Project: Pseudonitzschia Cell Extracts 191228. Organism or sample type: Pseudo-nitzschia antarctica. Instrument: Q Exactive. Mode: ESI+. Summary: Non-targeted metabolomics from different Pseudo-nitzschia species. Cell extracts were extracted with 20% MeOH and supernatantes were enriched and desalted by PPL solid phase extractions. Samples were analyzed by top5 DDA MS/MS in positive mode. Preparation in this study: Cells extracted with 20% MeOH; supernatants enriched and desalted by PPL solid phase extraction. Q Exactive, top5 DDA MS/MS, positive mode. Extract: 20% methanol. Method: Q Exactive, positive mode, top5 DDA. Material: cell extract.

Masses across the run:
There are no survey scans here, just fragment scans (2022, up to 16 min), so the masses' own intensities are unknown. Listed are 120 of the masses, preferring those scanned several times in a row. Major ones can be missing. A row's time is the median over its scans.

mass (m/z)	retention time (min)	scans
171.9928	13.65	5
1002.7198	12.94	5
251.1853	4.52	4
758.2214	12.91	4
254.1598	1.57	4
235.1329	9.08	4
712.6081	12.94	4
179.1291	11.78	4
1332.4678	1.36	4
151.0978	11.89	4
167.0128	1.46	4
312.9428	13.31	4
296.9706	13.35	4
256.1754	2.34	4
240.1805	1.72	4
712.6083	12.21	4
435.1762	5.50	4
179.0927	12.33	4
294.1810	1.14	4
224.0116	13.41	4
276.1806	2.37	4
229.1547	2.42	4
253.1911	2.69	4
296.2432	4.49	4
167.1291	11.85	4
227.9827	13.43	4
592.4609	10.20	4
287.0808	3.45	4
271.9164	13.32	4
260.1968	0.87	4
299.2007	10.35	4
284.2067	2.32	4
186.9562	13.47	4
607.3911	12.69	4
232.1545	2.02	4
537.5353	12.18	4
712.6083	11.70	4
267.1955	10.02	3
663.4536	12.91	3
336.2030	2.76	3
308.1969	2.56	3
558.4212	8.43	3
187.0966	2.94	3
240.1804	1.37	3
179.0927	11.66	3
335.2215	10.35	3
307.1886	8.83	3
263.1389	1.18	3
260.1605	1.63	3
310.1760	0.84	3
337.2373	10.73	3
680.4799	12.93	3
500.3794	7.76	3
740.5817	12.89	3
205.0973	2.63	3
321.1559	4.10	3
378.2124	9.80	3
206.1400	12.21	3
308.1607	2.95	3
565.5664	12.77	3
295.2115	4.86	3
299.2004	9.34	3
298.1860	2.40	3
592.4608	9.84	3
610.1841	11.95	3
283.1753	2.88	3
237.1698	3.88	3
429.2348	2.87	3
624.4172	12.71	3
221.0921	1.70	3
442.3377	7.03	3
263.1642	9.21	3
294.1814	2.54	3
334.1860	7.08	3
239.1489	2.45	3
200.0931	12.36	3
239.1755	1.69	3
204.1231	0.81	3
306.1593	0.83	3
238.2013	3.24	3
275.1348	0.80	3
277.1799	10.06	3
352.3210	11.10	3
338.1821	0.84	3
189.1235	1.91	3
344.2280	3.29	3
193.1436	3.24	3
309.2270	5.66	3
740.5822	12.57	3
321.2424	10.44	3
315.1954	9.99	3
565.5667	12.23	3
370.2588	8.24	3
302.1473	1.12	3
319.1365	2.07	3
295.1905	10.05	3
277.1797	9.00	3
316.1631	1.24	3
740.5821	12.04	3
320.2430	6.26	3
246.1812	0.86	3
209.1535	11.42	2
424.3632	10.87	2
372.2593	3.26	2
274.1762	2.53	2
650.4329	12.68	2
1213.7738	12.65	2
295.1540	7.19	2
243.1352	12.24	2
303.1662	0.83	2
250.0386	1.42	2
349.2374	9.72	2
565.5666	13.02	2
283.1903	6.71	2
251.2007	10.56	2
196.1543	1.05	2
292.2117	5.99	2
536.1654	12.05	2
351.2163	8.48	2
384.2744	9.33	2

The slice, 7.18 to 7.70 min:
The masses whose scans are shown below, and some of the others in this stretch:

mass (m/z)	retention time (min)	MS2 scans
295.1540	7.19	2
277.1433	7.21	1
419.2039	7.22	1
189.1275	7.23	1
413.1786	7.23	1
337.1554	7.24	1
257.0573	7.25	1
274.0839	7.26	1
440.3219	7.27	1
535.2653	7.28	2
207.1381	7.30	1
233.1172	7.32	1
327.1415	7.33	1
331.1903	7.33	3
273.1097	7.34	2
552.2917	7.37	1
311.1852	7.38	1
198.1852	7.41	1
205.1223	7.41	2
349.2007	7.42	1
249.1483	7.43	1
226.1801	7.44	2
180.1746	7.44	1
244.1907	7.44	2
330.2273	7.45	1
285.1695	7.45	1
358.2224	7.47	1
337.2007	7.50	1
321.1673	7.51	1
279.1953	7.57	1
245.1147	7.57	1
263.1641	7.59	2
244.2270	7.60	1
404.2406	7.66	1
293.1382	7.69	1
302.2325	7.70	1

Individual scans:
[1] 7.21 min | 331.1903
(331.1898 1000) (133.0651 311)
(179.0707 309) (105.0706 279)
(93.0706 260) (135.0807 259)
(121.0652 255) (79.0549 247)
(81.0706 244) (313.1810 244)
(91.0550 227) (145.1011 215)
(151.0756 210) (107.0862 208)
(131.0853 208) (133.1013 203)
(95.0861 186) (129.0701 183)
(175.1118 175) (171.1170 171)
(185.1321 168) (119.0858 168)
The ion is C20H27O4+. Estimated probability 1.00.
Fragment ions:
79.0549 C6H7+
81.0706 C6H9+
91.0550 C7H7+
93.0706 C7H9+
95.0861 C7H11+
105.0706 C8H9+
107.0862 C8H11+
119.0858 C9H11+
121.0652 C8H9O+
129.0701 C10H9+
131.0853 C10H11+
133.0651 C9H9O+ (loss of C11H18O3)
133.1013 C10H13+ (loss of C10H14O4)
135.0807 C9H11O+ (loss of C11H16O3)
145.1011 C11H13+ (loss of C9H14O4)
151.0756 C9H11O2+ (loss of C11H16O2)
171.1170 C13H15+ (loss of C7H12O4)
175.1118 C12H15O+ (loss of C8H12O3)
179.0707 C10H11O3+ (loss of C10H16O)
185.1321 C14H17+ (loss of C6H10O4)
313.1810 C20H25O3+ (loss of H2O)
331.1898 C20H27O4+ (precursor)

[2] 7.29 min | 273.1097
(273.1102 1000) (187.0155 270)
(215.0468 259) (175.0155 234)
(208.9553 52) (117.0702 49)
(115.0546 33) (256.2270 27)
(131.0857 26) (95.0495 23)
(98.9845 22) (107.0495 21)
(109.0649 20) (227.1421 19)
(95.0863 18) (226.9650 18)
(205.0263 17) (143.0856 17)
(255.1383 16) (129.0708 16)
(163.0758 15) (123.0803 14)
The ion is C14H18NaO4+. This ion alone may not settle the call.

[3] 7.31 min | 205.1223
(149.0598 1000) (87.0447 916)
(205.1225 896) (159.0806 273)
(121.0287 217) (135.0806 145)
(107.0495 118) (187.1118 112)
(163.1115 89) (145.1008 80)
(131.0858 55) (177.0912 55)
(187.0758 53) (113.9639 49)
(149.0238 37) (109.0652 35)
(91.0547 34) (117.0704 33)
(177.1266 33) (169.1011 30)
The ion is C13H17O2+. Estimated probability 0.99.
Fragment ions:
87.0447 C4H7O2+ (loss of C9H10)
107.0495 C7H7O+ (loss of C6H10O)
121.0287 C7H5O2+ (loss of C6H12)
131.0858 C10H11+ (loss of C3H6O2)
135.0806 C9H11O+ (loss of C4H6O)
145.1008 C11H13+ (loss of C2H4O2)
149.0598 C9H9O2+ (loss of C4H8)
159.0806 C11H11O+ (loss of C2H6O)
163.1115 C11H15O+ (loss of C2H2O)
177.0912 C11H13O2+ (loss of C2H4)
187.1118 C13H15O+ (loss of H2O)
205.1225 C13H17O2+ (precursor)

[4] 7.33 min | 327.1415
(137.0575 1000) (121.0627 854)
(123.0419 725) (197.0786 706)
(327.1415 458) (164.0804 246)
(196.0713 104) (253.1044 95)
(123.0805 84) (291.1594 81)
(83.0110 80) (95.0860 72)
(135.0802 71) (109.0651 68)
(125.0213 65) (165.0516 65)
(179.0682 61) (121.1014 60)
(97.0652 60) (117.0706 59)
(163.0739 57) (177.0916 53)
Ion C14H24NaO7+, likely [M+Na]+ of C14H24O7; structure open. Estimated probability 0.74.
Fragment ions:
83.0110 C2H4NaO2+
95.0860 C7H11+
97.0652 C6H9O+
109.0651 C7H9O+
117.0706 C9H9+
121.0627 C6H10NaO+
121.1014 C9H13+
123.0419 C5H8NaO2+
123.0805 C8H11O+
125.0213 C4H6NaO3+
135.0802 C9H11O+
137.0575 C6H10NaO2+ (loss of C8H14O5)
163.0739 C8H12NaO2+ (loss of C6H12O5)
177.0916 C11H13O2+
179.0682 C8H12NaO3+ (loss of C6H12O4)
197.0786 C8H14NaO4+ (loss of C6H10O3)
327.1415 C14H24NaO7+ (precursor)

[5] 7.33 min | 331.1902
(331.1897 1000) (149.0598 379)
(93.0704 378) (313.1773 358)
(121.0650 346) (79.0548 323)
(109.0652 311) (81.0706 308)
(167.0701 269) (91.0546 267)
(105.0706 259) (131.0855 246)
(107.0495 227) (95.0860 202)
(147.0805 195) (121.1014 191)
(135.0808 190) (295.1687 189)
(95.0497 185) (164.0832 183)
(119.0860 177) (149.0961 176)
The ion is C20H27O4+. Estimated probability 1.00.
Fragment ions:
79.0548 C6H7+
81.0706 C6H9+
91.0546 C7H7+
93.0704 C7H9+
95.0497 C6H7O+
95.0860 C7H11+
105.0706 C8H9+
107.0495 C7H7O+
109.0652 C7H9O+
119.0860 C9H11+
121.0650 C8H9O+
121.1014 C9H13+
131.0855 C10H11+
135.0808 C9H11O+ (loss of C11H16O3)
147.0805 C10H11O+ (loss of C10H16O3)
149.0598 C9H9O2+ (loss of C11H18O2)
149.0961 C10H13O+ (loss of C10H14O3)
164.0832 C10H12O2+•
167.0701 C9H11O3+ (loss of C11H16O)
331.1897 C20H27O4+ (precursor)

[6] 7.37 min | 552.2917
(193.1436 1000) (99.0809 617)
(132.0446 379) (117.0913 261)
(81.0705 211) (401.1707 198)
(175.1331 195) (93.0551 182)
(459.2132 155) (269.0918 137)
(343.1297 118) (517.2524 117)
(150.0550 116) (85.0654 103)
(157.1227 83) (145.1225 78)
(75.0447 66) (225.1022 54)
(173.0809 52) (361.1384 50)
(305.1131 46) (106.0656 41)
Best ion formula, uncertain: C27H42N3O9+. Estimated probability 0.69.
Fragment ions:
75.0447 C3H7O2+
81.0705 C6H9+
85.0654 C5H9O+
93.0551 C3H9O3+
99.0809 C6H11O+
106.0656 C7H8N+
117.0913 C6H13O2+
132.0446 C8H6NO+
145.1225 C8H17O2+
150.0550 C8H8NO2+
157.1227 C9H17O2+
173.0809 C8H13O4+
175.1331 C9H19O3+
193.1436 C9H21O4+
225.1022 C14H13N2O+
305.1131 C15H17N2O5+
459.2132 C24H31N2O7+

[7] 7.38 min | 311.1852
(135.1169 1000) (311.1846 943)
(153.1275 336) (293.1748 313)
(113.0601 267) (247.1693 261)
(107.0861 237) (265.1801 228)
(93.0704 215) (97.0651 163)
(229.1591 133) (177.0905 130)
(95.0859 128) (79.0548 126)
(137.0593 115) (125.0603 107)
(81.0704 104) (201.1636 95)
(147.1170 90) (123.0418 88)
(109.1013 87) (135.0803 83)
The ion is C17H27O5+. Estimated probability 0.98.
Fragment ions:
79.0548 C6H7+
81.0704 C6H9+
93.0704 C7H9+
95.0859 C7H11+
97.0651 C6H9O+
107.0861 C8H11+
109.1013 C8H13+
113.0601 C6H9O2+ (loss of C11H18O3)
125.0603 C7H9O2+ (loss of C10H18O3)
135.0803 C9H11O+ (loss of C8H16O4)
135.1169 C10H15+ (loss of C7H12O5)
137.0593 C8H9O2+ (loss of C9H18O3)
147.1170 C11H15+ (loss of C6H12O5)
153.1275 C10H17O+ (loss of C7H10O4)
201.1636 C15H21+ (loss of C2H6O5)
229.1591 C16H21O+
247.1693 C16H23O2+ (loss of CH2O2 + H2O)
265.1801 C16H25O3+ (loss of CH2O2)
293.1748 C17H25O4+ (loss of H2O)
311.1846 C17H27O5+ (precursor)

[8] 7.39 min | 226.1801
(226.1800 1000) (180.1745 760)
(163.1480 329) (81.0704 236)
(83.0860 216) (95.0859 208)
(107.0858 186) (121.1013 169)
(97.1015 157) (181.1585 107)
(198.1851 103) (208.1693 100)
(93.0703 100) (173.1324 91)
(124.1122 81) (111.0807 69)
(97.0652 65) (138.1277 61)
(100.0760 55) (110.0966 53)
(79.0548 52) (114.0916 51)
The ion is C13H24NO2+. Estimated probability 1.00.
Fragment ions:
79.0548 C6H7+ (loss of C7H17NO2)
81.0704 C6H9+ (loss of C7H15NO2)
83.0860 C6H11+ (loss of C7H13NO2)
93.0703 C7H9+ (loss of C6H15NO2)
95.0859 C7H11+ (loss of C6H13NO2)
97.0652 C6H9O+ (loss of C7H15NO)
97.1015 C7H13+ (loss of C6H11NO2)
100.0760 C5H10NO+ (loss of C8H14O)
107.0858 C8H11+ (loss of C5H13NO2)
110.0966 C7H12N+ (loss of C6H12O2)
111.0807 C7H11O+ (loss of C6H13NO)
114.0916 C6H12NO+ (loss of C7H12O)
121.1013 C9H13+ (loss of C4H11NO2)
124.1122 C8H14N+ (loss of C5H10O2)
138.1277 C9H16N+ (loss of C4H8O2)
163.1480 C12H19+ (loss of CH5NO2)
173.1324 C13H17+ (loss of 2 H2O + NH3)
180.1745 C12H22N+ (loss of CH2O2)
181.1585 C12H21O+ (loss of CH3NO)
198.1851 C12H24NO+ (loss of CO)
208.1693 C13H22NO+ (loss of H2O)
226.1800 C13H24NO2+ (precursor)
Structure candidates, most likely first:
13-amino-13-oxotridecanoic acid, NC(=O)CCCCCCCCCCCC(=O)O as [M+H-H2O]+ (in silico): 0.09
azacyclotetradecane-2,14-dione, O=C1CCCCCCCCCCCC(=O)N1 as [M+H]+: 0.03
12-(methylamino)-12-oxododecanoic acid, CNC(=O)CCCCCCCCCCC(=O)O as [M+H-H2O]+: 0.03
none of these: 0.85

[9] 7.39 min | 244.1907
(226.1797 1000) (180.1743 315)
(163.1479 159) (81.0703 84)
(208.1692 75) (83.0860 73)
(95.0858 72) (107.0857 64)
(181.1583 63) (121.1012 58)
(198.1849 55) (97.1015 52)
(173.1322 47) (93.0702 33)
Ion C13H26NO3+, likely [M+H]+ of C13H25NO3; structure open.

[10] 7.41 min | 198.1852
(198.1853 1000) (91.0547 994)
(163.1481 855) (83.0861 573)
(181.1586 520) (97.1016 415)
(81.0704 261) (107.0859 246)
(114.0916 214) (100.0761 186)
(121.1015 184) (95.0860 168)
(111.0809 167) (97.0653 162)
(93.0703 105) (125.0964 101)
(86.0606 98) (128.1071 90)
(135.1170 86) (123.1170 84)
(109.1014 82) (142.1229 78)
The ion is C12H24NO+. Estimated probability 1.00.
Fragment ions:
81.0704 C6H9+ (loss of C6H15NO)
83.0861 C6H11+ (loss of C6H13NO)
86.0606 C4H8NO+ (loss of C8H16)
91.0547 C7H7+
93.0703 C7H9+
95.0860 C7H11+ (loss of C5H13NO)
97.0653 C6H9O+ (loss of C6H15N)
97.1016 C7H13+ (loss of C5H11NO)
100.0761 C5H10NO+ (loss of C7H14)
107.0859 C8H11+
109.1014 C8H13+ (loss of C4H11NO)
111.0809 C7H11O+ (loss of C5H13N)
114.0916 C6H12NO+ (loss of C6H12)
121.1015 C9H13+
123.1170 C9H15+ (loss of C3H9NO)
125.0964 C8H13O+ (loss of C4H11N)
128.1071 C7H14NO+ (loss of C5H10)
135.1170 C10H15+
142.1229 C8H16NO+ (loss of C4H8)
163.1481 C12H19+ (loss of H2O + NH3)
181.1586 C12H21O+ (loss of NH3)
198.1853 C12H24NO+ (precursor)

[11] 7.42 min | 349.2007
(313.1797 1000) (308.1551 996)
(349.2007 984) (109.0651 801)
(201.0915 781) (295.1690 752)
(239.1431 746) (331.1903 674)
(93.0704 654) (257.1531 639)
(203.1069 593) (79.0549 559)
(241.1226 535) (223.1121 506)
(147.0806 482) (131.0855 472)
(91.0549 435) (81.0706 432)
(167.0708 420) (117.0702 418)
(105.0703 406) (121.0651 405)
The ion is C20H29O5+. Estimated probability 1.00.
Fragment ions:
79.0549 C6H7+
81.0706 C6H9+
91.0549 C7H7+
93.0704 C7H9+
105.0703 C8H9+
109.0651 C7H9O+
117.0702 C9H9+
121.0651 C8H9O+
131.0855 C10H11+
147.0806 C10H11O+
167.0708 C9H11O3+ (loss of C11H18O2)
201.0915 C13H13O2+ (loss of C7H16O3)
203.1069 C13H15O2+ (loss of C7H14O3)
239.1431 C17H19O+
313.1797 C20H25O3+ (loss of 2 H2O)
331.1903 C20H27O4+ (loss of H2O)
349.2007 C20H29O5+ (precursor)

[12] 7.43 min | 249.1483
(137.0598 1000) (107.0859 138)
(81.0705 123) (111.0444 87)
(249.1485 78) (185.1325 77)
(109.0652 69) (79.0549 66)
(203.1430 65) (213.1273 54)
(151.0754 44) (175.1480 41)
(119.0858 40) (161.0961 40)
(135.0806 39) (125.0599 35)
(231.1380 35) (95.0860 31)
The ion is C15H21O3+. Estimated probability 1.00.
Fragment ions:
79.0549 C6H7+ (loss of C9H14O3)
81.0705 C6H9+ (loss of C9H12O3)
107.0859 C8H11+ (loss of C7H10O3)
109.0652 C7H9O+ (loss of C8H12O2)
111.0444 C6H7O2+ (loss of C9H14O)
119.0858 C9H11+ (loss of C6H10O3)
137.0598 C8H9O2+ (loss of C7H12O)
151.0754 C9H11O2+ (loss of C6H10O)
161.0961 C11H13O+ (loss of C4H8O2)
175.1480 C13H19+ (loss of C2H2O3)
185.1325 C14H17+ (loss of CH2O2 + H2O)
203.1430 C14H19O+ (loss of CH2O2)
213.1273 C15H17O+ (loss of 2 H2O)
249.1485 C15H21O3+ (precursor)

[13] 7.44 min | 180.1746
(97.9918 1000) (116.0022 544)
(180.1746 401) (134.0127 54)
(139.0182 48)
The ion is C12H22N+. This ion alone may not settle the call. Much of the strong signal is not assigned to this ion.

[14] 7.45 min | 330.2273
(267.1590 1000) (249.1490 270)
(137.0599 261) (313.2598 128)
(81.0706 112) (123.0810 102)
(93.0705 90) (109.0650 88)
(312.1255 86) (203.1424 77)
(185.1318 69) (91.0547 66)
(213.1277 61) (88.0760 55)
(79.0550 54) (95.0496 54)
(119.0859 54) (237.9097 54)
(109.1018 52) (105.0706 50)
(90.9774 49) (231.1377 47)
Ion C17H32NO5+, likely [M+NH4]+ of C17H28O5; structure open. Estimated probability 0.92.
Fragment ions:
79.0550 C6H7+
81.0706 C6H9+
91.0547 C7H7+
93.0705 C7H9+
95.0496 C6H7O+
105.0706 C8H9+
109.0650 C7H9O+
109.1018 C8H13+
119.0859 C9H11+
123.0810 C8H11O+
137.0599 C8H9O2+
213.1277 C15H17O+
231.1377 C15H19O2+
249.1490 C15H21O3+
267.1590 C15H23O4+
Structure candidates for C17H28O5 [M+NH4]+, most likely first:
methyl 9-(2-methoxy-3,4-dimethyl-5-oxofuran-2-yl)nonanoate, COC(=O)CCCCCCCCC1(OC)OC(=O)C(C)=C1C: 0.44
dimethyl 2-(2-oxocyclododecyl)propanedioate, COC(=O)C(C(=O)OC)C1CCCCCCCCCCC1=O: 0.08
none of these: 0.48

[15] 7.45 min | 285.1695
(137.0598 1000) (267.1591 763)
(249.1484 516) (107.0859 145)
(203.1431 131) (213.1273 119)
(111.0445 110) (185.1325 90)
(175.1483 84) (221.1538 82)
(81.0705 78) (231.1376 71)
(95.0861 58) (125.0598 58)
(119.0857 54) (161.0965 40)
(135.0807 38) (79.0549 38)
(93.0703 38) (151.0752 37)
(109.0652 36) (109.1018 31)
Ion C15H25O5+, likely [M+H]+ of C15H24O5; structure open. Estimated probability 0.99.
Fragment ions:
81.0705 C6H9+
95.0861 C7H11+ (loss of C8H14O5)
107.0859 C8H11+ (loss of C7H14O5)
111.0445 C6H7O2+ (loss of C9H18O3)
119.0857 C9H11+ (loss of C6H14O5)
125.0598 C7H9O2+ (loss of C8H16O3)
137.0598 C8H9O2+ (loss of C7H16O3)
175.1483 C13H19+ (loss of C2H6O5)
185.1325 C14H17+
203.1431 C14H19O+
213.1273 C15H17O+
221.1538 C14H21O2+ (loss of CH2O2 + H2O)
249.1484 C15H21O3+ (loss of 2 H2O)
267.1591 C15H23O4+ (loss of H2O)
Structure candidates for C15H24O5 [M+H]+, most likely first:
Dayaolingzhilactone A, CC1=C(C)C(O)(CCCCCCCCC(=O)O)OC1=O: 0.41
11-(2-hydroxy-5-oxo-2H-furan-3-yl)undecanoic acid, O=C(O)CCCCCCCCCCC1=CC(=O)OC1O: 0.03
none of these: 0.56

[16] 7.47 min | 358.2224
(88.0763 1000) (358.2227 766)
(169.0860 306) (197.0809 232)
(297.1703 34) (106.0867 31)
The ion is best explained as C18H32NO6+.
Fragment ions:
88.0763 C4H10NO+
169.0860 C9H13O3+ (loss of C9H19NO3)
197.0809 C10H13O4+ (loss of C8H19NO2)
358.2227 C18H32NO6+ (precursor)

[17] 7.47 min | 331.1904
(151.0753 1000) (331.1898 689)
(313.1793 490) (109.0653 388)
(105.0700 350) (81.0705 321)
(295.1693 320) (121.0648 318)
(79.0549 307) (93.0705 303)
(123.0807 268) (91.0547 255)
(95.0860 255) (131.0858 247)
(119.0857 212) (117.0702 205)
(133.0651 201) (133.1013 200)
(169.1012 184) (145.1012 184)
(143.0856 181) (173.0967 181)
The ion is C20H27O4+. Estimated probability 1.00.
Fragment ions:
79.0549 C6H7+
81.0705 C6H9+
91.0547 C7H7+
93.0705 C7H9+
95.0860 C7H11+
105.0700 C8H9+
109.0653 C7H9O+
117.0702 C9H9+
119.0857 C9H11+
121.0648 C8H9O+
123.0807 C8H11O+
131.0858 C10H11+
133.0651 C9H9O+ (loss of C11H18O3)
133.1013 C10H13+ (loss of C10H14O4)
143.0856 C11H11+ (loss of C9H16O4)
145.1012 C11H13+ (loss of C9H14O4)
151.0753 C9H11O2+ (loss of C11H16O2)
169.1012 C13H13+ (loss of C7H14O4)
173.0967 C12H13O+ (loss of C8H14O3)
295.1693 C20H23O2+ (loss of 2 H2O)
331.1898 C20H27O4+ (precursor)

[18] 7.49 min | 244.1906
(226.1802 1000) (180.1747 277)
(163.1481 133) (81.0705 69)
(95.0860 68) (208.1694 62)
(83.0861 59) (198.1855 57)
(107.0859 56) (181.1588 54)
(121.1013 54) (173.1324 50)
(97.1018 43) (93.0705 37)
Ion C13H26NO3+, likely [M+H]+ of C13H25NO3; structure open. Estimated probability 0.99.
Fragment ions:
81.0705 C6H9+ (loss of C7H17NO3)
83.0861 C6H11+ (loss of C7H15NO3)
95.0860 C7H11+ (loss of C6H15NO3)
97.1018 C7H13+ (loss of C6H13NO3)
107.0859 C8H11+
121.1013 C9H13+
163.1481 C12H19+
173.1324 C13H17+
180.1747 C12H22N+ (loss of CH2O2 + H2O)
181.1588 C12H21O+ (loss of CH5NO2)
198.1855 C12H24NO+ (loss of CH2O2)
208.1694 C13H22NO+ (loss of 2 H2O)
226.1802 C13H24NO2+ (loss of H2O)
Structure candidates for C13H25NO3 [M+H]+, most likely first:
13-amino-13-oxotridecanoic acid, NC(=O)CCCCCCCCCCCC(=O)O (in silico): 0.21
none of these: 0.79

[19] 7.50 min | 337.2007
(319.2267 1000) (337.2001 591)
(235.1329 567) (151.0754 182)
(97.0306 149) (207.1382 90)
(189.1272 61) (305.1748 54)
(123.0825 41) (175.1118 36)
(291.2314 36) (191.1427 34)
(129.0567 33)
The ion is C19H29O5+. This scan alone may not settle the call.

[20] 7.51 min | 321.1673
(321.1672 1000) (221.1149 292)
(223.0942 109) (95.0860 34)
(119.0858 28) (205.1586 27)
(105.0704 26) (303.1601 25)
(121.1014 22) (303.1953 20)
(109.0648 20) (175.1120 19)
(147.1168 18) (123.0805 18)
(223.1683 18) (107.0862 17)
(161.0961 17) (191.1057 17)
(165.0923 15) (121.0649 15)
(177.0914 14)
Ion C16H26NaO5+, likely [M+Na]+ of C16H26O5; structure open. Estimated probability 0.96.
Fragment ions:
95.0860 C7H11+
105.0704 C8H9+
107.0862 C8H11+
109.0648 C7H9O+
119.0858 C9H11+
121.0649 C8H9O+
121.1014 C9H13+
123.0805 C8H11O+ (loss of C8H15NaO4)
147.1168 C11H15+ (loss of C5H11NaO5)
161.0961 C11H13O+
165.0923 C10H13O2+ (loss of C6H13NaO3)
175.1120 C12H15O+
177.0914 C11H13O2+
191.1057 C10H16NaO2+ (loss of C6H10O3)
205.1586 C14H21O+ (loss of C2H5NaO4)
221.1149 C11H18NaO3+ (loss of C5H8O2)
223.0942 C10H16NaO4+ (loss of C6H10O)
223.1683 C12H24NaO2+ (loss of C4H2O3)
321.1672 C16H26NaO5+ (precursor)

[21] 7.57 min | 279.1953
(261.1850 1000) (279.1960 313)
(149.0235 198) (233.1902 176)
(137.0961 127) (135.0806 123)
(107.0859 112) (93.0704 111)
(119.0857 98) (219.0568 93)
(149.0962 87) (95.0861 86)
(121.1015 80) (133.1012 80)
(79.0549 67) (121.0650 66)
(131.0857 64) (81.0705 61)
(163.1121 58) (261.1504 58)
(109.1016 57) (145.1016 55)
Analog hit: 8-[3-oxo-2-[(E)-pent-2-enyl]cyclopenten-1-yl]octanoic acid | CCC=CCC1=C(CCCCCCCC(=O)O)CCC1=O | [M+H]+ | delta -14.0157 | -CH2. Ion C17H27O3+, neutral C17H26O3. The link is tentative.
Fragment ions:
79.0549 C6H7+
81.0705 C6H9+ (loss of C11H18O3)
93.0704 C7H9+ (loss of C10H18O3)
95.0861 C7H11+ (loss of C10H16O3)
107.0859 C8H11+ (loss of C9H16O3)
109.1016 C8H13+ (loss of C9H14O3)
119.0857 C9H11+ (loss of C8H16O3)
121.0650 C8H9O+ (loss of C9H18O2)
121.1015 C9H13+ (loss of C8H14O3)
131.0857 C10H11+ (loss of C7H16O3)
133.1012 C10H13+ (loss of C7H14O3)
135.0806 C9H11O+ (loss of C8H16O2)
137.0961 C9H13O+ (loss of C8H14O2)
145.1016 C11H13+ (loss of C6H14O3)
149.0962 C10H13O+ (loss of C7H14O2)
163.1121 C11H15O+ (loss of C6H12O2)
233.1902 C16H25O+ (loss of CH2O2)
261.1850 C17H25O2+ (loss of H2O)
279.1960 C17H27O3+ (precursor)

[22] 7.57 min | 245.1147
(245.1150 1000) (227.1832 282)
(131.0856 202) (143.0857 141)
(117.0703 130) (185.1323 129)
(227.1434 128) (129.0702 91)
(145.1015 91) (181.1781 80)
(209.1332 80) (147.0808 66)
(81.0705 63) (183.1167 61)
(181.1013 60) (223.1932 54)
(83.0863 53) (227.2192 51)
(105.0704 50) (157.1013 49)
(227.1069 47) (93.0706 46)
Ion C13H18NaO3+, likely [M+Na]+ of C13H18O3; structure open. This ion alone may not settle the call. Estimated probability 0.77.
Fragment ions:
81.0705 C6H9+ (loss of C7H9NaO3)
83.0863 C6H11+ (loss of C7H7NaO3)
93.0706 C7H9+ (loss of C6H9NaO3)
105.0704 C8H9+ (loss of C5H9NaO3)
117.0703 C9H9+ (loss of C4H9NaO3)
129.0702 C10H9+
131.0856 C10H11+ (loss of C3H7NaO3)
143.0857 C11H11+
145.1015 C11H13+ (loss of C2H5NaO3)
147.0808 C10H11O+ (loss of C3H7NaO2)
157.1013 C12H13+
245.1150 C13H18NaO3+ (precursor)

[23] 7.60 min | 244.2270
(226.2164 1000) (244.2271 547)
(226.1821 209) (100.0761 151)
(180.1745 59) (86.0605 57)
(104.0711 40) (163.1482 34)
Ion C14H30NO2+, likely [M+H]+ of C14H29NO2; structure open. Estimated probability 0.85.
Fragment ions:
86.0605 C4H8NO+ (loss of C10H22O)
100.0761 C5H10NO+ (loss of C9H20O)
104.0711 C4H10NO2+ (loss of C10H20)
180.1745 C12H22N+
226.2164 C14H28NO+ (loss of H2O)
244.2271 C14H30NO2+ (precursor)

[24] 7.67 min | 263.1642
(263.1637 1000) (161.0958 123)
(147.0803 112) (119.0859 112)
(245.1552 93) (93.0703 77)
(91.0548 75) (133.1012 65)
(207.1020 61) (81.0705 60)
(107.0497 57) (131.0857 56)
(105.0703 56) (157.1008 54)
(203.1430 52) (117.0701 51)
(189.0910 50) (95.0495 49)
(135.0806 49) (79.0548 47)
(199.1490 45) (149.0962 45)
The ion is C16H23O3+. Estimated probability 1.00.
Fragment ions:
79.0548 C6H7+ (loss of C10H16O3)
81.0705 C6H9+ (loss of C10H14O3)
91.0548 C7H7+ (loss of C9H16O3)
93.0703 C7H9+ (loss of C9H14O3)
95.0495 C6H7O+ (loss of C10H16O2)
105.0703 C8H9+ (loss of C8H14O3)
107.0497 C7H7O+ (loss of C9H16O2)
117.0701 C9H9+ (loss of C7H14O3)
119.0859 C9H11+ (loss of C7H12O3)
131.0857 C10H11+ (loss of C6H12O3)
133.1012 C10H13+ (loss of C6H10O3)
135.0806 C9H11O+ (loss of C7H12O2)
147.0803 C10H11O+ (loss of C6H12O2)
149.0962 C10H13O+ (loss of C6H10O2)
157.1008 C12H13+ (loss of C4H10O3)
161.0958 C11H13O+ (loss of C5H10O2)
189.0910 C12H13O2+ (loss of C4H10O)
199.1490 C15H19+ (loss of CH2O2 + H2O)
203.1430 C14H19O+ (loss of C2H4O2)
207.1020 C12H15O3+ (loss of C4H8)
245.1552 C16H21O2+ (loss of H2O)
263.1637 C16H23O3+ (precursor)

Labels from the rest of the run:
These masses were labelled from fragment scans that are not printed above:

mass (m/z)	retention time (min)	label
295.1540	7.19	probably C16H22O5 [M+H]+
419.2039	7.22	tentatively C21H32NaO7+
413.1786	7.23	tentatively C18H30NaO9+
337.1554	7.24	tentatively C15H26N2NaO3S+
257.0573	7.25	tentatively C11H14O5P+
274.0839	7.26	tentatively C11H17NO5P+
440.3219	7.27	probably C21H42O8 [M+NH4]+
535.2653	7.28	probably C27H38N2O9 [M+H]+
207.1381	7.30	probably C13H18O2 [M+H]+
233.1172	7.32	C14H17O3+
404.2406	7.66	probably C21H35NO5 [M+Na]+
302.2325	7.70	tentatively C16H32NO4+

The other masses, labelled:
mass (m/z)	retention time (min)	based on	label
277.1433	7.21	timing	probably [M+H-H2O]+ of the molecule that gives 295.1540 (C16H22O5)
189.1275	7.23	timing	probably [M+H-H2O]+ of the molecule that gives 207.1381 (C13H18O2)
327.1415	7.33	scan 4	probably C14H24O7 [M+Na]+
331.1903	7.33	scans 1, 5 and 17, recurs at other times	C20H27O4+ (perhaps background, or a peak's tail)
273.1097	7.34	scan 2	probably C14H18NaO4+
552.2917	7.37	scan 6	tentatively C27H42N3O9+
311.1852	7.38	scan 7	C17H27O5+
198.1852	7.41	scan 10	C12H24NO+
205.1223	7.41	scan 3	C13H17O2+
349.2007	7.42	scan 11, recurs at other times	C20H29O5+ (perhaps background, or a peak's tail)
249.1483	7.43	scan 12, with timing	probably [M+H-2H2O]+ of the molecule that gives 285.1695 (C15H24O5)
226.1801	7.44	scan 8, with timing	probably [M+H-H2O]+ of the molecule that gives 244.1907 (C13H25NO3)
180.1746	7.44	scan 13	probably C12H22N+ (the spectrum may be mixed)
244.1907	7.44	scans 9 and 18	probably C13H25NO3 [M+H]+
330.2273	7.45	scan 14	probably C17H28O5 [M+NH4]+
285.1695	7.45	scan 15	probably C15H24O5 [M+H]+
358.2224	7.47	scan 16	C18H32NO6+
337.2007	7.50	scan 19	probably C19H29O5+
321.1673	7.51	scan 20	probably C16H26O5 [M+Na]+
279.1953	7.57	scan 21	probably C17H26O3 [M+H]+
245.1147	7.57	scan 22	probably C13H18O3 [M+Na]+
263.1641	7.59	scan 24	C16H23O3+
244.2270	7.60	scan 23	probably C14H29NO2 [M+H]+
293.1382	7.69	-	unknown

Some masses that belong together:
- At 7.19 min, 2 masses probably come from one molecule, C16H22O5: 295.1540 [M+H]+ and 277.1433 [M+H-H2O]+.
- At 7.30 min, 2 masses probably come from one molecule, C13H18O2: 207.1381 [M+H]+ and 189.1275 [M+H-H2O]+.
- At 7.44 min, 2 masses probably come from one molecule, C13H25NO3: 244.1907 [M+H]+ and 226.1801 [M+H-H2O]+.
- At 7.45 min, 2 masses probably come from one molecule, C15H24O5: 285.1695 [M+H]+ and 249.1483 [M+H-2H2O]+.